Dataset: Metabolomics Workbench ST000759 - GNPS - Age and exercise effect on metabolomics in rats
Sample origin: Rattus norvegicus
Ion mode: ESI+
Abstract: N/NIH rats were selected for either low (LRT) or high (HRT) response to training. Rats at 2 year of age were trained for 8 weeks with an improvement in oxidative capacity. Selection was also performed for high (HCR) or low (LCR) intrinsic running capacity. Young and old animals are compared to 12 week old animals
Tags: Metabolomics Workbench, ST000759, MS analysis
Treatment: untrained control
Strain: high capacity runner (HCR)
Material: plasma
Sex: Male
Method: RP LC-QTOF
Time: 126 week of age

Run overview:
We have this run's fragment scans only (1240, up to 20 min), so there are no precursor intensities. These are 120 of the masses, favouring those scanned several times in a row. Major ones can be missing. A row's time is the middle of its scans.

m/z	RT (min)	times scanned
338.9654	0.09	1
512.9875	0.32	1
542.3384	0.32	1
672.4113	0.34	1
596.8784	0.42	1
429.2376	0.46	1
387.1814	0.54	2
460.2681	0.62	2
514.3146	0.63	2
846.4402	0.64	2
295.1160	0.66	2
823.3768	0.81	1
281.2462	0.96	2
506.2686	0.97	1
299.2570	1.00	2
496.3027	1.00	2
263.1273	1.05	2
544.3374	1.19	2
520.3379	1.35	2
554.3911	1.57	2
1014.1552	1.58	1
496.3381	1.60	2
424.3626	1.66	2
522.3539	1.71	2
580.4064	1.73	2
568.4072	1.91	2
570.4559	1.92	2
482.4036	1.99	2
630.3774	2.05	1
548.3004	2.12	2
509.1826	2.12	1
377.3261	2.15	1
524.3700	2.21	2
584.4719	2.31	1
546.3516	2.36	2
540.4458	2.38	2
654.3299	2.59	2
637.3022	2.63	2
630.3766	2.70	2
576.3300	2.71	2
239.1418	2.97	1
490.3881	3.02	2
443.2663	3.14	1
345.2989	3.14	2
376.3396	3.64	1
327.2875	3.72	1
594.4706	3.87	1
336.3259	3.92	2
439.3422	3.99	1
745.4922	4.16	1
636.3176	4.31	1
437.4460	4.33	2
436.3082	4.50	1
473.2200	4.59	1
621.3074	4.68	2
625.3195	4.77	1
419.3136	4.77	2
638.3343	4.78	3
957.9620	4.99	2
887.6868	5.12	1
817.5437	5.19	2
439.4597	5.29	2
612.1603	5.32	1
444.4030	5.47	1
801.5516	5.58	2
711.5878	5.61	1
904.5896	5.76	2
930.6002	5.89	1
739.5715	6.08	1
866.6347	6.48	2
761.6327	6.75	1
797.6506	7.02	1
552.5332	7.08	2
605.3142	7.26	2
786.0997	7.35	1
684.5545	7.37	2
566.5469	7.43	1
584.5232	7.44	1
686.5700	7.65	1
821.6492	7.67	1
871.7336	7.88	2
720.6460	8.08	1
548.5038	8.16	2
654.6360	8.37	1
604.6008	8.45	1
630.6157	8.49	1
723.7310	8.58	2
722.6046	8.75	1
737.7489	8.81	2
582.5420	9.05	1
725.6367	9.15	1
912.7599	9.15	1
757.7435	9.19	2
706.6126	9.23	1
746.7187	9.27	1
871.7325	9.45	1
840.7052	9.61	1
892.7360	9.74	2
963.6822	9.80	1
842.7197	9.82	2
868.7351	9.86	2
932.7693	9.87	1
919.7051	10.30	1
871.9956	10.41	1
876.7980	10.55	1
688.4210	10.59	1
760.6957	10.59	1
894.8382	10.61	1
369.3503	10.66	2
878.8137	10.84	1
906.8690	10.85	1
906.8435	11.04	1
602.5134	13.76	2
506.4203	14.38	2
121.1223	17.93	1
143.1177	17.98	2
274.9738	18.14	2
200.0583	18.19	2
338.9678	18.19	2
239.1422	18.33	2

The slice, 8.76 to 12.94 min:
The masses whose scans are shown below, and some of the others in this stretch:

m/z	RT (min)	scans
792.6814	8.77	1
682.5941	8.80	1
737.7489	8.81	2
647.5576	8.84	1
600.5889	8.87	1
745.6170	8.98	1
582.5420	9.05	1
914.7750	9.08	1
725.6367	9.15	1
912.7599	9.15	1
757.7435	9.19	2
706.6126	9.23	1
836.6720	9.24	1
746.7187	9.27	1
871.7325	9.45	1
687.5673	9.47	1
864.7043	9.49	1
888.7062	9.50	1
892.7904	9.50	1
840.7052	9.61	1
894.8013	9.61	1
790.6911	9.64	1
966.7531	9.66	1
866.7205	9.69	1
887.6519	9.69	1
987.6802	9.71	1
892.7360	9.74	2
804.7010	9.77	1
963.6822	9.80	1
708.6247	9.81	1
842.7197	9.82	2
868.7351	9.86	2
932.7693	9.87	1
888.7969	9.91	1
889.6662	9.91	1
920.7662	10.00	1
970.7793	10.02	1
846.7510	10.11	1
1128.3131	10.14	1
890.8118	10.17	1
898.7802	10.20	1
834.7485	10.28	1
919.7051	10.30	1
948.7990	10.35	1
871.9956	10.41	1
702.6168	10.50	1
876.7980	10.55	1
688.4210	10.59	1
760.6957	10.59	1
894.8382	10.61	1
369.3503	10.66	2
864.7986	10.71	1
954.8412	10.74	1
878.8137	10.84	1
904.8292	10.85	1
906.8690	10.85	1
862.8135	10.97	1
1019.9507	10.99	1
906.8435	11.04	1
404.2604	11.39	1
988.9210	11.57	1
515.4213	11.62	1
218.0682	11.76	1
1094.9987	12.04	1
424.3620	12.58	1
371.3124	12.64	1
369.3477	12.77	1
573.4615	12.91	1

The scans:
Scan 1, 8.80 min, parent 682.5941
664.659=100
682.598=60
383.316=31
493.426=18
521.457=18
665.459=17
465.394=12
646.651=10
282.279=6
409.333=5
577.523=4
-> Level 3: TG 38:1 | C41H76O6 | [M+NH4]+.
Peak assignments:
682.598: precursor
521.457: C33H61O4+
493.426: C31H57O4+
465.394: C29H53O4+
409.333: C25H45O4+
383.316: C23H43O4+
282.279: C18H36NO+

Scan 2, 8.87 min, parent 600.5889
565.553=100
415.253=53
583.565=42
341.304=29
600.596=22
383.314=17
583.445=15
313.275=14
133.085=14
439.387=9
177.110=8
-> Mass differences fit NH3 to 583.565, H2O + NH3 to 565.553.

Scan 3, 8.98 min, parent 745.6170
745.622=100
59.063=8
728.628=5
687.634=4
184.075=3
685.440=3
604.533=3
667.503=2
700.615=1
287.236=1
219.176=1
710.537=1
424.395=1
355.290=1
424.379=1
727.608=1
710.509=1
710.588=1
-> Best ion formula, uncertain: C42H86N2O6P+.

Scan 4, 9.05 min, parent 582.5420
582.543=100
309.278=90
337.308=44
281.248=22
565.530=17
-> Ion C36H72NO4+, likely [M+NH4]+ of C36H68O4; structure open. Confidence 0.97.
Peak assignments:
582.543: precursor
309.278: C20H37O2+
281.248: C18H33O2+

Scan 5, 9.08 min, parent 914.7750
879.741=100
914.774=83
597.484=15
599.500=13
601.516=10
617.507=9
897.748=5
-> [M+NH4]+ of C57H100O7. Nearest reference: TG 54:5;O; the fit is partial.
Peak assignments:
914.774: precursor
879.741: C57H99O6+ (H2O + NH3 lost)

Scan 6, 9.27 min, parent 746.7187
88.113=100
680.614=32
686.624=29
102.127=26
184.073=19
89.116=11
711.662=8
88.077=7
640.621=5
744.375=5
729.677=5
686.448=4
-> Low-mass fragments fit 102.127 C6H16N+, 88.113 C5H14N+, 88.077 C4H10NO+.

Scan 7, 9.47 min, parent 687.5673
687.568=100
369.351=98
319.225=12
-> Best ion formula, uncertain: C47H75O3+. This ion alone may not settle the call. Confidence 0.70.
Peak assignments:
687.568: precursor
369.351: C27H45+

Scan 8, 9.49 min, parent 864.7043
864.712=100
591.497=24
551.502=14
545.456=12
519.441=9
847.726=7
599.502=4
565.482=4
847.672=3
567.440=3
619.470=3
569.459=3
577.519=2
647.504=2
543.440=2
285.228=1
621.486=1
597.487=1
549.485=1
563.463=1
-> Best ion formula, uncertain: C55H94NO6+.
Peak assignments:
864.712: precursor
647.504: C43H67O4+
621.486: C41H65O4+
619.470: C41H63O4+
599.502: C39H67O4+
597.487: C39H65O4+
591.497: C37H67O5+
577.519: C37H69O4+
569.459: C37H61O4+
567.440: C37H59O4+
565.482: C35H65O5+
551.502: C35H67O4+
549.485: C35H65O4+
545.456: C35H61O4+
543.440: C35H59O4+
519.441: C33H59O4+

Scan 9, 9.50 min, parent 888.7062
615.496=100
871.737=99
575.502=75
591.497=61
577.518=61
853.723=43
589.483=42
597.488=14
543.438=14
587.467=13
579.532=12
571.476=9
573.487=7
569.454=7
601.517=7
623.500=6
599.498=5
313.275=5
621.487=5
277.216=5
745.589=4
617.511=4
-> Best ion formula, uncertain: C57H94NO6+.
Peak assignments:
621.487: C41H65O4+
617.511: C39H69O5+
615.496: C39H67O5+
601.517: C39H69O4+
597.488: C39H65O4+
591.497: C37H67O5+
589.483: C37H65O5+
587.467: C37H63O5+
577.518: C37H69O4+
575.502: C37H67O4+
573.487: C37H65O4+
569.454: C37H61O4+
313.275: C19H37O3+
277.216: C18H29O2+

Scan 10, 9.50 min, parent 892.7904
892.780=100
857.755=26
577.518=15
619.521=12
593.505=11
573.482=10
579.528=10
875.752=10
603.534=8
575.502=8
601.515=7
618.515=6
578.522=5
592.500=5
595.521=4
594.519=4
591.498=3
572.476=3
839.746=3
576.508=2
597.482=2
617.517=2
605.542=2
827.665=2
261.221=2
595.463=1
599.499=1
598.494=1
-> Composition C55H106NO7+; not identified further.

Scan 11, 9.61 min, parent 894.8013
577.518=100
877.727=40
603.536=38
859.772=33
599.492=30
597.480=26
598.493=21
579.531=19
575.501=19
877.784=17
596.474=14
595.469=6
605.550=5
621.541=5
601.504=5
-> Best ion formula, uncertain: C55H106NO7+.

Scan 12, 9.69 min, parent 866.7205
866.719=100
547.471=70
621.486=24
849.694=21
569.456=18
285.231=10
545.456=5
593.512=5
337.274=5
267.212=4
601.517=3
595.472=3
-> [M+NH4]+ of TG 52:7, C55H92O6 (rule-based lipid annotation).
Peak assignments:
866.719: precursor
849.694: C55H93O6+ (NH3 lost)
621.486: C41H65O4+
601.517: C39H69O4+
595.472: C39H63O4+
593.512: C37H69O5+
569.456: C37H61O4+
547.471: C35H63O4+
545.456: C35H61O4+
337.274: C21H37O3+
267.212: C20H27+

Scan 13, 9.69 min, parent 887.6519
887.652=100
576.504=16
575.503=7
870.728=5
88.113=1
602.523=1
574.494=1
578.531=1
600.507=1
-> Elutes with scan 12, and together they fit one molecule, C55H92O6, as [M+NH4]+ there and [M+K]+ here. That would make the ion C55H92KO6+.
Peak assignments:
887.652: precursor
576.504: C39H69K+•
575.503: C37H67O4+

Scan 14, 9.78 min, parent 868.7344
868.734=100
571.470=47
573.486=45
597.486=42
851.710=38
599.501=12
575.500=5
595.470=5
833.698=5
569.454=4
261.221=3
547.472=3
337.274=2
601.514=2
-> [M+NH4]+ of TG 52:6, C55H94O6 (rule-based lipid annotation).
Peak assignments:
868.734: precursor
851.710: C55H95O6+ (NH3 lost)
599.501: C39H67O4+
597.486: C39H65O4+
595.470: C39H63O4+
573.486: C37H65O4+
571.470: C37H63O4+
547.472: C35H63O4+
337.274: C21H37O3+
261.221: C18H29O+

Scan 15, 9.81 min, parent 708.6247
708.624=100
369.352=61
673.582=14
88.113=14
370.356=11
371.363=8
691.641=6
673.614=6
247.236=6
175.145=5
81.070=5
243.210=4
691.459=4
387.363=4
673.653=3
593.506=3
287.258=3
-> Low-mass fragments fit 88.113 C5H14N+, 81.070 C6H9+.

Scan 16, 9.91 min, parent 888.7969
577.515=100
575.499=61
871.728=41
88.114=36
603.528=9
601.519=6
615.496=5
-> Composition C56H106NO6+; not identified further. A better scan would help confirm this.

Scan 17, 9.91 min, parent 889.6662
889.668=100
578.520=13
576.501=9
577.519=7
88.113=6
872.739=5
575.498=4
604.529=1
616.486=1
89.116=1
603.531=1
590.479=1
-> Appears at about the same time as scan 14, and the two masses fit one molecule, C55H94O6, as [M+NH4]+ there and [M+K]+ here. The ion is then C55H94KO6+.
Peak assignments:
889.668: precursor
603.531: C41H72K+
578.520: C39H71K+•
577.519: C37H69O4+
576.501: C39H69K+•
575.498: C39H68K+

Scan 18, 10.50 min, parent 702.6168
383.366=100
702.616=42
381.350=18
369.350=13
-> Composition C48H80NO2+; not identified further. Confidence 0.98. Class: Steroids and steroid derivatives.
Peak assignments:
702.616: precursor
383.366: C28H47+
381.350: C28H45+
369.350: C27H45+

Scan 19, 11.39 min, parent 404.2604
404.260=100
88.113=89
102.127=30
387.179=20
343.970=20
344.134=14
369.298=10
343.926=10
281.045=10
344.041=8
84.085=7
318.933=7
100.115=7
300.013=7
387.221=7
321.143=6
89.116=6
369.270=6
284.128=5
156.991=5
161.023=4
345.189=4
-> Low-mass fragments fit 102.127 C6H16N+, 88.113 C5H14N+.

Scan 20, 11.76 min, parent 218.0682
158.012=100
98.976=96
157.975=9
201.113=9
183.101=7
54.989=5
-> Reads as calcium adduct ion (CaC7H16NO4+). Confidence 0.62.

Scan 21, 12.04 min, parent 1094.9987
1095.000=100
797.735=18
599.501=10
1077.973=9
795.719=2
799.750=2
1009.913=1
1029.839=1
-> Best ion formula, uncertain: C71H132NO6+.

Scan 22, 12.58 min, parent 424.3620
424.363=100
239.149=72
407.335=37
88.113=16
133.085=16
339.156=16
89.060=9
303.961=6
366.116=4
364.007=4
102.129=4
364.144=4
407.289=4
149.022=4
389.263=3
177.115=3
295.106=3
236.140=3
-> Low-mass fragments fit 102.129 C6H16N+, 89.060 C4H9O2+, 88.113 C5H14N+.

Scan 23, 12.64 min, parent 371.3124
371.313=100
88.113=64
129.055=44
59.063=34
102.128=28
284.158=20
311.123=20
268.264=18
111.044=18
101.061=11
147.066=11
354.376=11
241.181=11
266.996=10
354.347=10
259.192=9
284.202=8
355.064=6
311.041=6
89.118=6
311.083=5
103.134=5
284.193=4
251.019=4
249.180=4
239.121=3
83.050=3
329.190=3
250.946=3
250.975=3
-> Low-mass fragments fit 102.128 C6H16N+, 101.061 C5H9O2+.

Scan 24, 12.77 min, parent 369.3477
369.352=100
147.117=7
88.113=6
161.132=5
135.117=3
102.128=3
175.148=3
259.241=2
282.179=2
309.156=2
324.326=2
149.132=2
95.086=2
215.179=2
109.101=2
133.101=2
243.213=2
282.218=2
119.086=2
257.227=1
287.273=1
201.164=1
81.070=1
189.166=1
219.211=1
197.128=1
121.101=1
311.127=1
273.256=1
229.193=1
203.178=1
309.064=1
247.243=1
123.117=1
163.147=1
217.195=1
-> Best ion formula, uncertain: C27H45+. Confidence 0.80.
Peak assignments:
369.352: precursor
287.273: C21H35+ (C6H10 lost)
259.241: C19H31+
257.227: C19H29+
247.243: C18H31+
219.211: C16H27+
217.195: C16H25+
215.179: C16H23+
201.164: C15H21+
175.148: C13H19+
161.132: C12H17+
147.117: C11H15+
135.117: C10H15+
133.101: C10H13+
123.117: C9H15+
121.101: C9H13+
119.086: C9H11+
109.101: C8H13+
95.086: C7H11+
81.070: C6H9+

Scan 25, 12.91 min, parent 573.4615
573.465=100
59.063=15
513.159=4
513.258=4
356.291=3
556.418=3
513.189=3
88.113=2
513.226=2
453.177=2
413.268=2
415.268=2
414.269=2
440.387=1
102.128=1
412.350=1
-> Low-mass fragments fit 102.128 C6H16N+, 88.113 C5H14N+.

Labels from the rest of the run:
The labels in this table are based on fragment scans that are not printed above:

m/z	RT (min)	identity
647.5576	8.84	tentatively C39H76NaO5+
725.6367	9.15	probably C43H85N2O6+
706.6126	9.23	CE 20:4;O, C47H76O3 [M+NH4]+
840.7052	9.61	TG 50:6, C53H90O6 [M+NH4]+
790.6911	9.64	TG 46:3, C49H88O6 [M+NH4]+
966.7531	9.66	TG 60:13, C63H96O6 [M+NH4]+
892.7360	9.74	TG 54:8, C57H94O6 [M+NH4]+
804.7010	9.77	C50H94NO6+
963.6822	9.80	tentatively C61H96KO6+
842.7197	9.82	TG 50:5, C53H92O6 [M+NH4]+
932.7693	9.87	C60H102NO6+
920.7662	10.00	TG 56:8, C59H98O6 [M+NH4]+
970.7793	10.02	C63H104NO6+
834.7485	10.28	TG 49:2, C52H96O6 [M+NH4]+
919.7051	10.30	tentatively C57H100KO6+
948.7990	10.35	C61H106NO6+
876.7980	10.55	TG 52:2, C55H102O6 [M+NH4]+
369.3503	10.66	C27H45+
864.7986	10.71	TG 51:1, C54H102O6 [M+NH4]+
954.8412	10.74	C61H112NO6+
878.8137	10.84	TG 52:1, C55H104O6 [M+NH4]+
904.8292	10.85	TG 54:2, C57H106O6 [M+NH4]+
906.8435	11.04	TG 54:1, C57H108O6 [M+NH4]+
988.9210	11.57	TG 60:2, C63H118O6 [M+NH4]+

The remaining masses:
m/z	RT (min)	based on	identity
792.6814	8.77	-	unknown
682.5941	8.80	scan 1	TG 38:1, C41H76O6 [M+NH4]+
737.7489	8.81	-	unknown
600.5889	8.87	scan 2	unknown
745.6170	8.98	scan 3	tentatively C42H86N2O6P+
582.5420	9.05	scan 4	probably C36H68O4 [M+NH4]+
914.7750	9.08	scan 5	tentatively TG 54:5;O or an isomer, C57H100O7 [M+NH4]+
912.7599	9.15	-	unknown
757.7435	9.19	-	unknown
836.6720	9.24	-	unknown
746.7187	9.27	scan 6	unknown
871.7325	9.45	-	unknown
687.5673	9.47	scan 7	tentatively C47H75O3+
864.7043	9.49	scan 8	tentatively C55H94NO6+
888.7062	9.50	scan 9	tentatively C57H94NO6+
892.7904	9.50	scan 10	probably C55H106NO7+
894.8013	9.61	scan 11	perhaps an isotope peak of C55H106NO7+
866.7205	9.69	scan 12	TG 52:7, C55H92O6 [M+NH4]+
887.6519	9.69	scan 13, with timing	probably [M+K]+ of the molecule that gives 866.7205 (TG 52:7)
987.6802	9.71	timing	probably [M+K]+ of the molecule that gives 966.7531 (TG 60:13)
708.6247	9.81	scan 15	unknown
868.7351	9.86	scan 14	TG 52:6, C55H94O6 [M+NH4]+
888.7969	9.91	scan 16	probably C56H106NO6+
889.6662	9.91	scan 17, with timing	probably [M+K]+ of the molecule that gives 868.7351 (TG 52:6)
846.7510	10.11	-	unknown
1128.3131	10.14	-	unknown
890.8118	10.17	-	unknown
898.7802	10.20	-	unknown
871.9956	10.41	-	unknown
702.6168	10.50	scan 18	C48H80NO2+
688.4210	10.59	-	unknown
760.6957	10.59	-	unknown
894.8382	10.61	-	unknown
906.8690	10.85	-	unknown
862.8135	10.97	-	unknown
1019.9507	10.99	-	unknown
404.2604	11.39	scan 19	unknown
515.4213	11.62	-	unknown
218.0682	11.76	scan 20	probably a calcium adduct ion
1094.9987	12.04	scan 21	tentatively C71H132NO6+
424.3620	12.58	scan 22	unknown
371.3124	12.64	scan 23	unknown
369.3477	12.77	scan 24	tentatively C27H45+
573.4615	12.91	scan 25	unknown

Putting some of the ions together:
- At 9.66 min, 2 masses probably come from one molecule, TG 60:13 (C63H96O6): 966.7531 [M+NH4]+ and 987.6802 [M+K]+.
- At 9.69 min, 2 masses probably come from one molecule, TG 52:7 (C55H92O6): 866.7205 [M+NH4]+ and 887.6519 [M+K]+.
- At 9.86 min, 2 masses probably come from one molecule, TG 52:6 (C55H94O6): 868.7351 [M+NH4]+ and 889.6662 [M+K]+.